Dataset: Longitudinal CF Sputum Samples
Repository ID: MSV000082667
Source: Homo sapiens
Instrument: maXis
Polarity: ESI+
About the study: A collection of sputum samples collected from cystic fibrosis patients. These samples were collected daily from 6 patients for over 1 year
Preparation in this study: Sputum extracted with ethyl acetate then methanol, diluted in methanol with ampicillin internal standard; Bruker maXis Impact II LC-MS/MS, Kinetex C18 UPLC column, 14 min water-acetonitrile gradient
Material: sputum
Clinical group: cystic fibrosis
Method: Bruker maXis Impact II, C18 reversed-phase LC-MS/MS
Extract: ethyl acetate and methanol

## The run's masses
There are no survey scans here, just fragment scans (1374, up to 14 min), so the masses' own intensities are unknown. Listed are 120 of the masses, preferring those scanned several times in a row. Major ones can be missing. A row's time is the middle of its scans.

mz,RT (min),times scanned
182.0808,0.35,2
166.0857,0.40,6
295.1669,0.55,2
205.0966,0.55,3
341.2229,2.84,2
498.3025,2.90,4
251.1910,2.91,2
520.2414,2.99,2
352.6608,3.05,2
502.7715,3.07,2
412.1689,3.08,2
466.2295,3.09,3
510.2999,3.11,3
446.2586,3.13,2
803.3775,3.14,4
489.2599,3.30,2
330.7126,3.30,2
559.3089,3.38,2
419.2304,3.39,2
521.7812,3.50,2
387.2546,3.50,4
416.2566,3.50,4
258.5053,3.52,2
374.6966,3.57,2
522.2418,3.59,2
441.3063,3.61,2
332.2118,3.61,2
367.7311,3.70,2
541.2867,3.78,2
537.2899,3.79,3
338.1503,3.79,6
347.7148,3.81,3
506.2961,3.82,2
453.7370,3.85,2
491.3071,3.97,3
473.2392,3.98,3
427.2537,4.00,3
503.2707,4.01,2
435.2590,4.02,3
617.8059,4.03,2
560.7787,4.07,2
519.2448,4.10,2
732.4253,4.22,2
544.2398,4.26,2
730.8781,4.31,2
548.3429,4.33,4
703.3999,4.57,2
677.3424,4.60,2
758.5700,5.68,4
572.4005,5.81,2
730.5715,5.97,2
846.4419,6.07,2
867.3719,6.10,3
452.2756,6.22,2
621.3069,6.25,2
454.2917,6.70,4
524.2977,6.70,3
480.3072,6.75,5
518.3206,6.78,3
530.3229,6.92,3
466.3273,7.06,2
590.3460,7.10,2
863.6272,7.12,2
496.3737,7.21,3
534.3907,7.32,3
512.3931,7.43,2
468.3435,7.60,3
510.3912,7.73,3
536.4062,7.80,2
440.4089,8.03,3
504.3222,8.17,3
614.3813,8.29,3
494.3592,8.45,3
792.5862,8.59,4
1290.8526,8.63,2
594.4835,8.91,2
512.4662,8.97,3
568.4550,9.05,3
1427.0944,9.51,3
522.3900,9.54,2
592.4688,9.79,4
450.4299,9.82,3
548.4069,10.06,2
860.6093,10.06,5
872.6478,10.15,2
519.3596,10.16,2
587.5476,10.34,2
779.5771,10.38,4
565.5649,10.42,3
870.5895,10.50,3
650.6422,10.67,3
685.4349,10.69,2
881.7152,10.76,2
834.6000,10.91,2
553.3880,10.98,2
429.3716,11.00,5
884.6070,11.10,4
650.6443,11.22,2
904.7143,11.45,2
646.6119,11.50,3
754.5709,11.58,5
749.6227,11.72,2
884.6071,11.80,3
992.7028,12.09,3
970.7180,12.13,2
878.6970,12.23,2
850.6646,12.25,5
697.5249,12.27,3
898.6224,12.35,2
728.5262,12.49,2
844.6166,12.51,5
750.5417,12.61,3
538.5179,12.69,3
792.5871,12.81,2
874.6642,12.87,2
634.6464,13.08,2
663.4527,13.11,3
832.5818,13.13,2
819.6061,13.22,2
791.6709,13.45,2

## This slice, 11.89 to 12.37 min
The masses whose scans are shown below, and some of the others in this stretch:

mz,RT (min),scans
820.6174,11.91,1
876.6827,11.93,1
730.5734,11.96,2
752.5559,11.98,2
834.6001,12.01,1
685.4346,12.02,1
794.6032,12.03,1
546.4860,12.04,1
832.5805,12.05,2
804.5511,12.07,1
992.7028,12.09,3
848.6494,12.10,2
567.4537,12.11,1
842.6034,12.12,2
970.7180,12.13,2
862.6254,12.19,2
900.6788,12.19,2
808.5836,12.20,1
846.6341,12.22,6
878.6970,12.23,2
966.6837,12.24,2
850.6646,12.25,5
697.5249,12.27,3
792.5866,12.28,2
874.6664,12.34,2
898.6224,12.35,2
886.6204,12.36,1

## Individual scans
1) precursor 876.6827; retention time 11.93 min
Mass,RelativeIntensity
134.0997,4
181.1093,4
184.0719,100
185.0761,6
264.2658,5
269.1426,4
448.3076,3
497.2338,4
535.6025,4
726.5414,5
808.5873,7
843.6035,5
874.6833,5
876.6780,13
ether phosphatidylcholine; PC O-44:6; C52H94NO7P; [M+H]+. Sum composition; the individual chains are not resolved.
Assigned peaks: 876.6780: C52H95NO7P+ (precursor); 726.5414: C41H77NO7P+ (loss of C11H18)

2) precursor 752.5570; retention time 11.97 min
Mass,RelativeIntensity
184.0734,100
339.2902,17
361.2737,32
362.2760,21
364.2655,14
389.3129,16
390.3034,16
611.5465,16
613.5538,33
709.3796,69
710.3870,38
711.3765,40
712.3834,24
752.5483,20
The ion is C41H80NNaO7P+. Another ion of the same compound would help confirm this.

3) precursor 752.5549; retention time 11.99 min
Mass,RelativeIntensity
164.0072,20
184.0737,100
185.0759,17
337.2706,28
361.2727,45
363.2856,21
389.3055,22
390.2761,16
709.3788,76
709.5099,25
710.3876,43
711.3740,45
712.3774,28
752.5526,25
The ion is C41H80NNaO7P+. Likely class: Glycerophospholipids. Another ion of the same compound would help confirm this.
Assigned peaks: 752.5526: C41H80NNaO7P+ (precursor); 709.5099: C39H75NaO7P+ (loss of C2H5N); 363.2856: C21H40NaO3+; 361.2727: C23H37O3+; 337.2706: C19H38NaO3+; 164.0072: C2H8NNaO4P+

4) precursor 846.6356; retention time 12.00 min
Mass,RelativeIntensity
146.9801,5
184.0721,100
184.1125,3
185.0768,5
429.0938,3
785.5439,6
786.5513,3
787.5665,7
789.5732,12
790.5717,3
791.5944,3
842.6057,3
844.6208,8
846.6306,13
Likely formula C50H88NO7P ([M+H]+, ion C50H89NO7P+). A better scan would help confirm this.

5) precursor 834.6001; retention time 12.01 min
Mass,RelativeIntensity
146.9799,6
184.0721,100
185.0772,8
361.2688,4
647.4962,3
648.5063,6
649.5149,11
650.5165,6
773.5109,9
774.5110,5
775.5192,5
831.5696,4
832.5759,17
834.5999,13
Lipid PC 40:6 (C48H84NO8P, [M+H]+); chains and positions are not fixed.

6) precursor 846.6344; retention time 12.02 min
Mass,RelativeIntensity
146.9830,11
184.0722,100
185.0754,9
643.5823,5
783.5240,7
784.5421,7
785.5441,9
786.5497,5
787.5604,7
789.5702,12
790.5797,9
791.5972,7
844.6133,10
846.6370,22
A weak lead: PC O-42:7, C50H88NO7P, [M+H]+. A better scan would help confirm this.
Assigned peaks: 846.6370: C50H89NO7P+ (precursor); 787.5604: C47H80O7P+ (loss of C3H9N); 146.9830: C4H4O4P+

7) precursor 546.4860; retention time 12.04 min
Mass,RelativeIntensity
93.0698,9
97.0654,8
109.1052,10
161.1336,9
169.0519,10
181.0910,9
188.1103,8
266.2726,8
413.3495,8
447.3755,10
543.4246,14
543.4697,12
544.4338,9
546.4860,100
Tentative composition C33H65NNaO3+. Another ion of the same compound would help confirm this.

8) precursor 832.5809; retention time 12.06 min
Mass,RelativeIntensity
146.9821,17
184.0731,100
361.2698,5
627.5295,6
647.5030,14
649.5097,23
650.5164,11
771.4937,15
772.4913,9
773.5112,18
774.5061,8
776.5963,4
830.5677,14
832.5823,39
Likely formula C48H82NO8P ([M+H]+, ion C48H83NO8P+).
Assigned peaks: 832.5823: C48H83NO8P+ (precursor); 774.5061: C44H73NO8P+ (loss of C4H10); 773.5112: C45H74O8P+ (loss of C3H9N); 647.5030: C43H67O4+

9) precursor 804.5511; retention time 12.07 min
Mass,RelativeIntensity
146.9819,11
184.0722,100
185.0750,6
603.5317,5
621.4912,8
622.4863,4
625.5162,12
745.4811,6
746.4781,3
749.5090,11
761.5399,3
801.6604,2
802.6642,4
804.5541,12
Likely formula C46H78NO8P ([M+H]+, ion C46H79NO8P+). Likely class: Glycerophospholipids.
Assigned peaks: 804.5541: C46H79NO8P+ (precursor); 749.5090: C43H74O8P+ (loss of C3H5N); 745.4811: C43H70O8P+ (loss of C3H9N); 603.5317: C39H71O4+

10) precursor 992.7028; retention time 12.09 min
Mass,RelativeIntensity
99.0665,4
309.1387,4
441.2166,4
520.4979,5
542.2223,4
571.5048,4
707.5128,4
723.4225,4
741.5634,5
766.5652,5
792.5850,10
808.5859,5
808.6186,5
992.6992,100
Tentative composition C54H99NNaO13+. Another ion of the same compound would help confirm this.
Assigned peaks: 992.6992: C54H99NNaO13+ (precursor); 808.5859: C44H83NNaO10+ (loss of C10H16O3); 766.5652: C40H80NO12+; 741.5634: C44H78NaO7+

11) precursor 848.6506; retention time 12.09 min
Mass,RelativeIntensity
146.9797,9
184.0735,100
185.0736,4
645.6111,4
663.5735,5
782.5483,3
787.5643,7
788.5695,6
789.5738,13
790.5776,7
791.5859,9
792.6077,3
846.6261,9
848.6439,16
A weak lead: PC O-42:6, C50H90NO7P, [M+H]+. A better scan would help confirm this.

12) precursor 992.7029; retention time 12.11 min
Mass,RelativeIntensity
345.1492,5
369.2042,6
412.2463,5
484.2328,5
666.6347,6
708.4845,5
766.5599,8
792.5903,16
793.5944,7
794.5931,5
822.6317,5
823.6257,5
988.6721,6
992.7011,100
Tentative composition C54H99NNaO13+. Another ion of the same compound would help confirm this.
Assigned peaks: 992.7011: C54H99NNaO13+ (precursor); 484.2328: C27H34NO7+; 369.2042: C23H29O4+

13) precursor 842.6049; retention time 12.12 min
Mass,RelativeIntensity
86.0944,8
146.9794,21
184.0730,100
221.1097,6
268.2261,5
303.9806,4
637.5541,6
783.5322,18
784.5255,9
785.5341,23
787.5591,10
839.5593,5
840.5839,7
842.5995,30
Tentative composition C48H86NNaO7P+. Another ion of the same compound would help confirm this.
Assigned peaks: 842.5995: C48H86NNaO7P+ (precursor); 784.5255: C44H76NNaO7P+ (loss of C4H10); 637.5541: C43H73O3+; 268.2261: C16H30NO2+

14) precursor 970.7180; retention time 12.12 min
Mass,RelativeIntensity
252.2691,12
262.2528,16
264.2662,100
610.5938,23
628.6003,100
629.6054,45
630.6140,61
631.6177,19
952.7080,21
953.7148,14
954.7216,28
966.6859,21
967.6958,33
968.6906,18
The ion is C54H100NO13+.

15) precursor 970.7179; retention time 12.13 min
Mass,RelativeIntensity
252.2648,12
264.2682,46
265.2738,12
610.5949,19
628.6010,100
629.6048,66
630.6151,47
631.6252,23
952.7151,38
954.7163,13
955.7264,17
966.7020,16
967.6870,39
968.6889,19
Tentative composition C54H100NO13+. A better scan would help confirm this.
Assigned peaks: 630.6151: C42H80NO2+; 629.6048: C39H81O5+; 628.6010: C42H78NO2+; 264.2682: C18H34N+

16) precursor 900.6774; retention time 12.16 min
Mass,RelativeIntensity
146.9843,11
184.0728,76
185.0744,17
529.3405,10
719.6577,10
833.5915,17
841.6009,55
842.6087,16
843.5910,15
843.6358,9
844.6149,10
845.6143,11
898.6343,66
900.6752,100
Tentative composition C52H96NNaO7P+. Another ion of the same compound would help confirm this.

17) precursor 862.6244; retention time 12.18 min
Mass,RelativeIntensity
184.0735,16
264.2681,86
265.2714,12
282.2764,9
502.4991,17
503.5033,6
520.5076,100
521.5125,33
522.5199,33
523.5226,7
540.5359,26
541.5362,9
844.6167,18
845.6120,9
A weak lead: Hex2Cer 34:1;O2, C46H87NO13, [M+H]+.
Assigned peaks: 520.5076: C34H66NO2+; 264.2681: C18H34N+

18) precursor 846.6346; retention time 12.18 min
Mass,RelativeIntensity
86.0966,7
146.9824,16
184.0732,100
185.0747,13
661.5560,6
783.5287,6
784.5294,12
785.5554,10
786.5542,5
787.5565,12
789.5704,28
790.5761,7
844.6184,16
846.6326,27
Likely the lipid PC O-42:7 (C50H88NO7P, [M+H]+).

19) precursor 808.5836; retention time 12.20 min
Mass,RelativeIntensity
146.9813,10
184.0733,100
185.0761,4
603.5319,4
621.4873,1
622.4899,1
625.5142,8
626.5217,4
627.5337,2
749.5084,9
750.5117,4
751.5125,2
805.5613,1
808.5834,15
Likely the lipid PC 38:5 (C46H82NO8P, [M+H]+). A better scan would help confirm this.
Assigned peaks: 808.5834: C46H83NO8P+ (precursor); 749.5084: C43H74O8P+ (loss of C3H9N); 625.5142: C34H74O7P+ (loss of C12H9NO)

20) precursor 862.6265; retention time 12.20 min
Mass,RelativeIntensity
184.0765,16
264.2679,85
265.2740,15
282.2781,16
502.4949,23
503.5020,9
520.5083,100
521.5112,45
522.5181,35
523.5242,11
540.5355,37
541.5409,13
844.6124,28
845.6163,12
A weak lead: Hex2Cer 34:1;O2, C46H87NO13, [M+H]+.
Assigned peaks: 844.6124: C46H86NO12+ (loss of H2O); 540.5355: C34H70NO3+; 520.5083: C34H66NO2+; 502.4949: C34H64NO+; 282.2781: C18H36NO+; 264.2679: C18H34N+

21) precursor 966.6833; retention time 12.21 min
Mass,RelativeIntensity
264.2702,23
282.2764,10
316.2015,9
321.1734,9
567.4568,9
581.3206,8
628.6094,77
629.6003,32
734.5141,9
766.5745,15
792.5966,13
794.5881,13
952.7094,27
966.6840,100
Tentative composition C54H96NO13+. A better scan would help confirm this.

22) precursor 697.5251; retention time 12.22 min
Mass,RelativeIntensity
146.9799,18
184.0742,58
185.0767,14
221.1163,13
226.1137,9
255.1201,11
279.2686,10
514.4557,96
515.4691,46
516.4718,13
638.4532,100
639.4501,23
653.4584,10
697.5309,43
Tentative composition C37H75N2NaO6P+. A better scan would help confirm this.

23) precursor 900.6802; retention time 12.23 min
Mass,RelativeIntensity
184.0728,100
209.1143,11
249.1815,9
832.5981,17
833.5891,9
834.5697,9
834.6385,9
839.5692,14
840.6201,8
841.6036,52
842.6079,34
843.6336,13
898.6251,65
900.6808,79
Tentative composition C52H96NNaO7P+. Another ion of the same compound would help confirm this.
Assigned peaks: 900.6808: C52H96NNaO7P+ (precursor); 841.6036: C49H87NaO7P+ (loss of C3H9N); 840.6201: C49H88NNaO6P+ (loss of C3H8O); 249.1815: C14H26NaO2+; 209.1143: C10H18NaO3+

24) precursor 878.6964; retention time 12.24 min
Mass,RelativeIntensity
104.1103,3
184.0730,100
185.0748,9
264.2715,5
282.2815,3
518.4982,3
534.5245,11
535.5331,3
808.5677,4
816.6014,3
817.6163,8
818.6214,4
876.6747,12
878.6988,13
Likely formula C52H96NO7P ([M+H]+, ion C52H97NO7P+). A better scan would help confirm this.
Assigned peaks: 878.6988: C52H97NO7P+ (precursor); 534.5245: C35H68NO2+

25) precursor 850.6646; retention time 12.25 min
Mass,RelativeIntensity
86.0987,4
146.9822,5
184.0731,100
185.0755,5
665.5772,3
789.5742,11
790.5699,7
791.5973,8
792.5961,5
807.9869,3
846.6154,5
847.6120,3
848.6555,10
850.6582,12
Likely formula C50H92NO7P ([M+H]+, ion C50H93NO7P+). Likely class: Glycerophospholipids. A better scan would help confirm this.

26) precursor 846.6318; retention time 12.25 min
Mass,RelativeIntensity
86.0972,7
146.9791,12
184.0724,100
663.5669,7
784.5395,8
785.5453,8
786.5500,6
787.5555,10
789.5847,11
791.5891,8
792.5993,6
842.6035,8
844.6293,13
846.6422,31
A weak lead: PC O-42:7, C50H88NO7P, [M+H]+. A better scan would help confirm this.

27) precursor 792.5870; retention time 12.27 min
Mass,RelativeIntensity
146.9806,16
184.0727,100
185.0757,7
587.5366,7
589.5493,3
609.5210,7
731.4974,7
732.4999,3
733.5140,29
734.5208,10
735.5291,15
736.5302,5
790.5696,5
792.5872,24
The ion is C46H83NO7P+. A better scan would help confirm this.
Assigned peaks: 792.5872: C46H83NO7P+ (precursor); 735.5291: C43H76O7P+ (loss of C3H7N); 734.5208: C43H75O7P+•; 733.5140: C43H74O7P+ (loss of C3H9N); 587.5366: C39H71O3+

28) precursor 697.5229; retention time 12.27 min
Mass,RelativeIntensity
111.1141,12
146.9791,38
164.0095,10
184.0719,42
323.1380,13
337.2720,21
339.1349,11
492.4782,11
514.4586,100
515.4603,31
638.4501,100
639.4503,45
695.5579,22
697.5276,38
Likely the lipid SM 32:1;O2 (C37H75N2O6P, [M+Na]+).
Assigned peaks: 697.5276: C37H75N2NaO6P+ (precursor); 638.4501: C34H66NNaO6P+ (loss of C3H9N); 337.2720: C21H37O3+

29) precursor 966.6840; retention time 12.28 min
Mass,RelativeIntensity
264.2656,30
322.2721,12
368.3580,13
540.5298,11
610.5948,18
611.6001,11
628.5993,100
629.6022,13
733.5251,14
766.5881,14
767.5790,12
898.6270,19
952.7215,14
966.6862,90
Tentative composition C54H96NO13+. A better scan would help confirm this.

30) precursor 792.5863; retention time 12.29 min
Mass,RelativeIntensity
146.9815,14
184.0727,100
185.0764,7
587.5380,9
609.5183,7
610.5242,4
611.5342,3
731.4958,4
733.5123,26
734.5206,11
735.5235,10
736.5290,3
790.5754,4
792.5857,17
A weak lead: PC O-38:6, C46H82NO7P, [M+H]+. A better scan would help confirm this.
Assigned peaks: 792.5857: C46H83NO7P+ (precursor); 734.5206: C43H75O7P+•; 733.5123: C43H74O7P+ (loss of C3H9N); 609.5183: C34H74O6P+ (loss of C12H9NO); 587.5380: C39H71O3+

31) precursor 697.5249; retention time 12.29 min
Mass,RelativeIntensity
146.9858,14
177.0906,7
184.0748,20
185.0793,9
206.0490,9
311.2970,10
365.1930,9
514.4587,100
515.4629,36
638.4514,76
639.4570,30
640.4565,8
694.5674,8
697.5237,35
Likely the lipid SM 32:1;O2 (C37H75N2O6P, [M+Na]+).
Assigned peaks: 697.5237: C37H75N2NaO6P+ (precursor); 638.4514: C34H66NNaO6P+ (loss of C3H9N); 177.0906: C11H13O2+

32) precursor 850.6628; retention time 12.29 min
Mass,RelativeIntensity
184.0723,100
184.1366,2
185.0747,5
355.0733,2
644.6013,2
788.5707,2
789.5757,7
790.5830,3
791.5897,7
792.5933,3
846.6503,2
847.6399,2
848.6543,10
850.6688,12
Likely formula C50H92NO7P ([M+H]+, ion C50H93NO7P+).
Assigned peaks: 850.6688: C50H93NO7P+ (precursor); 791.5897: C47H84O7P+ (loss of C3H9N)

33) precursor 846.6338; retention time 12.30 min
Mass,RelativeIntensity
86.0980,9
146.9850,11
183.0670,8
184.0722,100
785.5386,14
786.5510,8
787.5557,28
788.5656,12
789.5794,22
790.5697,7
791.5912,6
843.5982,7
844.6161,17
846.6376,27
Likely the lipid PC O-42:7 (C50H88NO7P, [M+H]+).

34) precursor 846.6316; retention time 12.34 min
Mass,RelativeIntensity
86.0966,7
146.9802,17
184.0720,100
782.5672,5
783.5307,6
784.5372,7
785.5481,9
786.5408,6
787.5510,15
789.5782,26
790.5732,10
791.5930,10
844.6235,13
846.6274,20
Tentative composition C48H90NNaO7P+.
Assigned peaks: 86.0966: C5H12N+

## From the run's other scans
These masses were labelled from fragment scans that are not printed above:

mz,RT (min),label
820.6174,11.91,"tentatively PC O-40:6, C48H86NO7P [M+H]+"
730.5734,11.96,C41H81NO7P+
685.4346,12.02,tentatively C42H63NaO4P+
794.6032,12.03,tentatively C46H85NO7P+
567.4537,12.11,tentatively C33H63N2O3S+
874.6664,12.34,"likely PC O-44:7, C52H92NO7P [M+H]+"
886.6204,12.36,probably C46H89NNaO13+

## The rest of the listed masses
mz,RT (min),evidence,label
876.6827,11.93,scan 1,"PC O-44:6, C52H94NO7P [M+H]+"
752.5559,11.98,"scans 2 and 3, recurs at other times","probably C41H80NNaO7P+ (perhaps background, or a peak's tail)"
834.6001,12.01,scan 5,"PC 40:6, C48H84NO8P [M+H]+"
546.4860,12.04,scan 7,tentatively C33H65NNaO3+
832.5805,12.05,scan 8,probably C48H82NO8P [M+H]+
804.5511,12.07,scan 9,probably C46H78NO8P [M+H]+
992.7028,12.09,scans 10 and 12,tentatively C54H99NNaO13+
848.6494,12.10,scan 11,"tentatively PC O-42:6, C50H90NO7P [M+H]+"
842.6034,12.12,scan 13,tentatively C48H86NNaO7P+
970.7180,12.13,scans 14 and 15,probably C54H100NO13+
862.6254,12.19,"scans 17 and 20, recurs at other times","tentatively Hex2Cer 34:1;O2, C46H87NO13 [M+H]+ (perhaps background, or a peak's tail)"
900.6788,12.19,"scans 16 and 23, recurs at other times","tentatively C52H96NNaO7P+ (perhaps background, or a peak's tail)"
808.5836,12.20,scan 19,"likely PC 38:5, C46H82NO8P [M+H]+"
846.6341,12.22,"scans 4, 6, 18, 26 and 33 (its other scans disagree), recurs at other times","likely PC O-42:7, C50H88NO7P [M+H]+ (perhaps background, or a peak's tail)"
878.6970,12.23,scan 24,probably C52H96NO7P [M+H]+
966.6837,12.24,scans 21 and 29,tentatively C54H96NO13+
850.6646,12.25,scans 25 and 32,probably C50H92NO7P [M+H]+
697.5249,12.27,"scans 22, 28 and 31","likely SM 32:1;O2, C37H75N2O6P [M+Na]+"
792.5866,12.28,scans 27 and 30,"tentatively PC O-38:6, C46H82NO7P [M+H]+"
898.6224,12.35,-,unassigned